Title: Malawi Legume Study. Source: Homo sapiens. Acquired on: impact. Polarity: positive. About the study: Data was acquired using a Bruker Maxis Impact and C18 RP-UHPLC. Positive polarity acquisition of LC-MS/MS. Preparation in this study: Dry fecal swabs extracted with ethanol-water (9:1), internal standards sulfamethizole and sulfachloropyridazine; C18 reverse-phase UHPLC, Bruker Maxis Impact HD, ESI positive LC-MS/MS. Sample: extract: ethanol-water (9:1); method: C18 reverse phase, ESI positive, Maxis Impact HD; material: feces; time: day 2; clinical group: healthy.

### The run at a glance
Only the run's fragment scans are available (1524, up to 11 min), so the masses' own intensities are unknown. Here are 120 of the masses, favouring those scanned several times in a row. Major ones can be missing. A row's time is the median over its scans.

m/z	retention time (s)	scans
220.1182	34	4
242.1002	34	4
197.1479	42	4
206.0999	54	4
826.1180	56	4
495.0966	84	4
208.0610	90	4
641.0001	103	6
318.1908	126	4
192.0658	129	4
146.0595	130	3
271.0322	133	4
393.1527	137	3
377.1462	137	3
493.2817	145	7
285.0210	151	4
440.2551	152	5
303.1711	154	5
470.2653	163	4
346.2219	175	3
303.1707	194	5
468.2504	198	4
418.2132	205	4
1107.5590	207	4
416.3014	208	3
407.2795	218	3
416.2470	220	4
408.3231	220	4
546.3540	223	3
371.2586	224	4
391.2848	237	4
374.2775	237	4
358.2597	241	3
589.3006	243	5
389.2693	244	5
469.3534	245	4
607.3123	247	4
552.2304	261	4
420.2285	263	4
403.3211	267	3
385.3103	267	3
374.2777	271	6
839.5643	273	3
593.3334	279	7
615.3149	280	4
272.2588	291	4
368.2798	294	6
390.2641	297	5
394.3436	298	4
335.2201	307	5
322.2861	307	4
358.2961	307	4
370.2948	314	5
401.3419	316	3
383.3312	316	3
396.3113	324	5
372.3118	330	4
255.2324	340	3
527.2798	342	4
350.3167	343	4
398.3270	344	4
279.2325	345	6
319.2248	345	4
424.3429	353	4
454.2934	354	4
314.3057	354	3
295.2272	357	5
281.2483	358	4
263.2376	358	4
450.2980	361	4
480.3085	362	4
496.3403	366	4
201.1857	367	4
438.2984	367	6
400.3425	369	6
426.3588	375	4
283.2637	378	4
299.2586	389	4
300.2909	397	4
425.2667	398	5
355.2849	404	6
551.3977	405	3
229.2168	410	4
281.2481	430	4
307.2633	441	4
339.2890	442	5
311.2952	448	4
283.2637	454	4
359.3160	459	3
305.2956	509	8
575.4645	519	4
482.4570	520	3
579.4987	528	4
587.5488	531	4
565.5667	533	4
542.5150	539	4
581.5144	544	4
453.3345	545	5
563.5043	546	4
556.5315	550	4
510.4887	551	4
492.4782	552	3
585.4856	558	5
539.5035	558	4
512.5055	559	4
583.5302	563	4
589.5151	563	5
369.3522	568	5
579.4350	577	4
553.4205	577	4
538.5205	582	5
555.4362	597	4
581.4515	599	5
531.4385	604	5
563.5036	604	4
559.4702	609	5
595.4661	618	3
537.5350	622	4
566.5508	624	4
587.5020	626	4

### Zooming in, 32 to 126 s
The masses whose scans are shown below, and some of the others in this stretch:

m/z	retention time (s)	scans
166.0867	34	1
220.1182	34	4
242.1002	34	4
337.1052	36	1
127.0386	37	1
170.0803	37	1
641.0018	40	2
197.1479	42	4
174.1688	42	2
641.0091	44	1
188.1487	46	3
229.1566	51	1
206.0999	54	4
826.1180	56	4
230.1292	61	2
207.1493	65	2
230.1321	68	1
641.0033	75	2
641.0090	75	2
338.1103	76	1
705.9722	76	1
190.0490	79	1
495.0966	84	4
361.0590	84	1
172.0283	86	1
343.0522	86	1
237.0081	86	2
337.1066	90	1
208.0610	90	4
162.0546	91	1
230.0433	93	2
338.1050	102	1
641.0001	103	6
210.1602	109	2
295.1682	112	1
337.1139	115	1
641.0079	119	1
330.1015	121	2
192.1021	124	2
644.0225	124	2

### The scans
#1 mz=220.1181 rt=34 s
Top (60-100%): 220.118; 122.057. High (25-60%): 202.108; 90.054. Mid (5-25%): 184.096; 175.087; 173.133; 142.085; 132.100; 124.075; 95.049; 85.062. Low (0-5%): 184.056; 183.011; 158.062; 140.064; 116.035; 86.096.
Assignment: Likely pantothenic acid, CC(C)(CO)C(O)C(=O)NCCC(=O)O (C9H17NO5, [M+H]+). Estimated probability 0.87. Likely class: Organooxygen compounds.
Chance of each structure for C9H17NO5 [M+H]+:
pantothenic acid, CC(C)(CO)C(O)C(=O)NCCC(=O)O (0.87)
not listed (0.13)
Annotated peaks:
86.096 C5H12N+
90.054 C3H8NO2+
95.049 C6H7O+
124.075 C7H10NO+
142.085 C7H12NO2+ (C2H6O3 lost)
184.096 C9H14NO3+ (2 H2O lost)
220.118 C9H18NO5+ (precursor)

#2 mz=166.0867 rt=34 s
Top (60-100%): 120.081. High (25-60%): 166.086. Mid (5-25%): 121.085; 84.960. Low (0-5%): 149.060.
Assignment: Likely Phenylalanine, NC(Cc1ccccc1)C(=O)O (C9H11NO2, [M+H]+). Estimated probability 0.85. Likely class: Carboxylic acids and derivatives. A better scan would help confirm this.
Chance of each structure for C9H11NO2 [M+H]+:
Phenylalanine, NC(Cc1ccccc1)C(=O)O (0.85)
not listed (0.15)
Annotated peaks:
120.081 C8H10N+ phenylalanine immonium
166.086 C9H12NO2+ (precursor)

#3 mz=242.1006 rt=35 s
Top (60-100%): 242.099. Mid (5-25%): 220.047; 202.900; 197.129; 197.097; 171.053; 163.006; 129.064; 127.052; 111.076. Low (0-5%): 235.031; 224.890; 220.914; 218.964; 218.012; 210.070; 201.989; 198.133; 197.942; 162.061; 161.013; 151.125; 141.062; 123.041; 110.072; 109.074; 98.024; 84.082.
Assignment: Elutes with scan 1, and together they fit one molecule, C9H17NO5, as [M+H]+ there and [M+Na]+ here. The ion is then C9H17NNaO5+.

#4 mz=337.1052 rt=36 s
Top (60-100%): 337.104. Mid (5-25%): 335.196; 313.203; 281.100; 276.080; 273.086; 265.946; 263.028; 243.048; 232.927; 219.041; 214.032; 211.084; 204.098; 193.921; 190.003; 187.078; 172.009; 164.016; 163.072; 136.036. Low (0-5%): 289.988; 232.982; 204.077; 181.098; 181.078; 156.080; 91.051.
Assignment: Best ion formula, uncertain: C18H18NaO5+. Another ion of the same compound would help confirm this.

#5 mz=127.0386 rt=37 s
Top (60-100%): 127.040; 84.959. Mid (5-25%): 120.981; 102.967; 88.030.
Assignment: Best ion formula, uncertain: C6H7O3+. A better scan would help confirm this. Much of the strong signal is not assigned to this ion.

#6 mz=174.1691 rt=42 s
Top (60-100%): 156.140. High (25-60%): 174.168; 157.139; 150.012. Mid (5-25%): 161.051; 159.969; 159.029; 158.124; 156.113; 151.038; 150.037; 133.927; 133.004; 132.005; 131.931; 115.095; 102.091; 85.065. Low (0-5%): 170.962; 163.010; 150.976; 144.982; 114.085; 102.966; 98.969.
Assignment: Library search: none. No confident formula.

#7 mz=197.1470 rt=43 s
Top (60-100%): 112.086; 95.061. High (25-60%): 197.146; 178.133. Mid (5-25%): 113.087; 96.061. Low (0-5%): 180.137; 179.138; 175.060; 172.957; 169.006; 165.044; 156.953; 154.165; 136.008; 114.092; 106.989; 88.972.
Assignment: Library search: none. No confident formula.

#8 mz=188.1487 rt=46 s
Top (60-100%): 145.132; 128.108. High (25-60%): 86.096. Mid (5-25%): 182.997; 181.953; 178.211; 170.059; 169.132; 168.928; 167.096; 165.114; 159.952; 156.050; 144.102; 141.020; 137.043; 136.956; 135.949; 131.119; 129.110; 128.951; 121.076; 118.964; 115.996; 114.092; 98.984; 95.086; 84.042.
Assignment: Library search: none. No confident formula. Low-mass fragments fit 86.096 C5H12N+.

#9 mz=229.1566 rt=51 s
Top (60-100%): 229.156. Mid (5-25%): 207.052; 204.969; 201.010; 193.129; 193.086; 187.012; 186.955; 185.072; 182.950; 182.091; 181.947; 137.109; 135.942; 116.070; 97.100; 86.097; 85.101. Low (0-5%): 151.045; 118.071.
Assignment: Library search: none. No confident formula. Low-mass fragments fit 86.097 C5H12N+, 85.101 C6H13+.

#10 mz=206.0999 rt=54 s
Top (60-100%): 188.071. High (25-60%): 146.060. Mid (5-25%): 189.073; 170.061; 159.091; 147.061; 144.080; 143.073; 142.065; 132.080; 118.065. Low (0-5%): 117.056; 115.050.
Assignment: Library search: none. No confident formula. Low-mass fragments fit 144.080 C10H10N+, 118.065 C8H8N+.

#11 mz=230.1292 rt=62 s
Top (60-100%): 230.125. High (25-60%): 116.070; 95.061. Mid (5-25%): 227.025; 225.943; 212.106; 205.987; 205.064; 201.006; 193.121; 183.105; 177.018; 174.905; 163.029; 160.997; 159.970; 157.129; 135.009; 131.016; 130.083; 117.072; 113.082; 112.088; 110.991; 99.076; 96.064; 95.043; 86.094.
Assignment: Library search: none. No confident formula. Low-mass fragments fit 95.061 C5H7N2+.

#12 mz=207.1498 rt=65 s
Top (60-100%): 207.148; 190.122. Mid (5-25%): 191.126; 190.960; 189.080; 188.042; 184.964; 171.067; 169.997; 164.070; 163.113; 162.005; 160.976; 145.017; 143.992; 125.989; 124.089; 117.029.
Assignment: Best ion formula, uncertain: C12H19N2O+. Estimated probability 0.55.
Annotated peaks:
190.122 C12H16NO+ (NH3 lost)
207.148 C12H19N2O+ (precursor)

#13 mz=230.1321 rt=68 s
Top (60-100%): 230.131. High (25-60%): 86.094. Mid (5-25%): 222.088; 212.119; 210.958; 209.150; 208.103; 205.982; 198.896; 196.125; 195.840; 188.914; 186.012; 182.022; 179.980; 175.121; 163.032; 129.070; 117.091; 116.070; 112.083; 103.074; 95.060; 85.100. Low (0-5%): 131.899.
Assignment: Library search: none. No confident formula. Low-mass fragments fit 95.060 C5H7N2+.

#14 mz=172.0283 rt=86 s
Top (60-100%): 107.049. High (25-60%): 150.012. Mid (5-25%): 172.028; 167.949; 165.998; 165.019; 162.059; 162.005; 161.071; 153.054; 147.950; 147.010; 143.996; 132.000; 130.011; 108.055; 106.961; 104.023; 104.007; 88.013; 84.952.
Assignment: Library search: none. No confident formula. Losses from the precursor: C2H4 to 143.996. Low-mass fragments fit 107.049 C7H7O+.

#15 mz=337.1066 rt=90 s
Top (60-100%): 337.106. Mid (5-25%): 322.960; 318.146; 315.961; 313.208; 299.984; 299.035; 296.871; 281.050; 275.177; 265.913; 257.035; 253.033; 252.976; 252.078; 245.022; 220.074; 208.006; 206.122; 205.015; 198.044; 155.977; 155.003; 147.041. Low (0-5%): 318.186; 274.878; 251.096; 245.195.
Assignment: Best ion formula, uncertain: C18H18NaO5+. Another ion of the same compound would help confirm this.

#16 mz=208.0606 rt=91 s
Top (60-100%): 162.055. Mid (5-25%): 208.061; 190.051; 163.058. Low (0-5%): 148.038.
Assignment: Ion C10H10NO4+, likely [M+H]+ of C10H9NO4; structure open. A better scan would help confirm this. Estimated probability 0.92.
Annotated peaks:
162.055 C9H8NO2+ (CH2O2 lost)
208.061 C10H10NO4+ (precursor)

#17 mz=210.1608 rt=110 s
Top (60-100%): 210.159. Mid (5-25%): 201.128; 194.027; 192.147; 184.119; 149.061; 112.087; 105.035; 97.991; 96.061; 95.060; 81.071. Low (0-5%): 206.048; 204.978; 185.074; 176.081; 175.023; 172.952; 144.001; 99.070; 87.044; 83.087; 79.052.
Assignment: Best ion formula, uncertain: C11H20N3O+.

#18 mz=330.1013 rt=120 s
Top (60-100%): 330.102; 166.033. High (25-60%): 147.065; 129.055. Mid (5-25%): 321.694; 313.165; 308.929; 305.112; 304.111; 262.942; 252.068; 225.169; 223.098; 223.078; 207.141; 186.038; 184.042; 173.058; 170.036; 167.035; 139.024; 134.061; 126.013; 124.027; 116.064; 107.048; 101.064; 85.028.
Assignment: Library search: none. No confident formula. Losses from the precursor: C6H10O4 to 184.042. Low-mass fragments fit 129.055 C6H9O3+.

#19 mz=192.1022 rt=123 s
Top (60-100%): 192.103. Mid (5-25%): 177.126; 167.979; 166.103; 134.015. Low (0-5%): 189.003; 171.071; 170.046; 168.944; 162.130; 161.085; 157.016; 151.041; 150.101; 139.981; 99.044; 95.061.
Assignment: Best ion formula, uncertain: C11H14NO2+.

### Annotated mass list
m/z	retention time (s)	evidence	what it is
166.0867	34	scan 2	likely Phenylalanine, C9H11NO2 [M+H]+
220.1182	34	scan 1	likely pantothenic acid, C9H17NO5 [M+H]+
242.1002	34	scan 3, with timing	probably [M+Na]+ of the molecule that gives 220.1182 (likely pantothenic acid)
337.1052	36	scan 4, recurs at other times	tentatively C18H18NaO5+ (perhaps background, or a peak's tail)
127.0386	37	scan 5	tentatively C6H7O3+ (the spectrum may be mixed)
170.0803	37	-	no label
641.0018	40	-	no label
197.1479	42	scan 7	no label
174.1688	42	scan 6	no label
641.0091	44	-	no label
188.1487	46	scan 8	no label
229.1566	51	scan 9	no label
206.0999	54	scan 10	no label
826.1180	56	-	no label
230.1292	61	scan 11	no label
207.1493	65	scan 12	tentatively C12H19N2O+
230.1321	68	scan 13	no label
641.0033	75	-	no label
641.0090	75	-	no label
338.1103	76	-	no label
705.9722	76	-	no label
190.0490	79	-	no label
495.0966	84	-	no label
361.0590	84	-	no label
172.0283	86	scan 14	no label
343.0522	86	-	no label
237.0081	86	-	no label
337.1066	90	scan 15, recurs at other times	tentatively C18H18NaO5+ (perhaps background, or a peak's tail)
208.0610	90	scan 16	probably C10H9NO4 [M+H]+
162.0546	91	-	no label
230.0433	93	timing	probably [M+Na]+ of the molecule that gives 208.0610 (C10H9NO4)
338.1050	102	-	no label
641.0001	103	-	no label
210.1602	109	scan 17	tentatively C11H20N3O+
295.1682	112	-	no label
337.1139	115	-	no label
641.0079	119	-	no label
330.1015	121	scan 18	no label
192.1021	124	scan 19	tentatively C11H14NO2+
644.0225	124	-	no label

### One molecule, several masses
- At 34 s, 2 masses probably come from one molecule, likely pantothenic acid (C9H17NO5): 220.1182 [M+H]+ and 242.1002 [M+Na]+.
- At 90 s, 2 masses probably come from one molecule, C10H9NO4: 208.0610 [M+H]+ and 230.0433 [M+Na]+.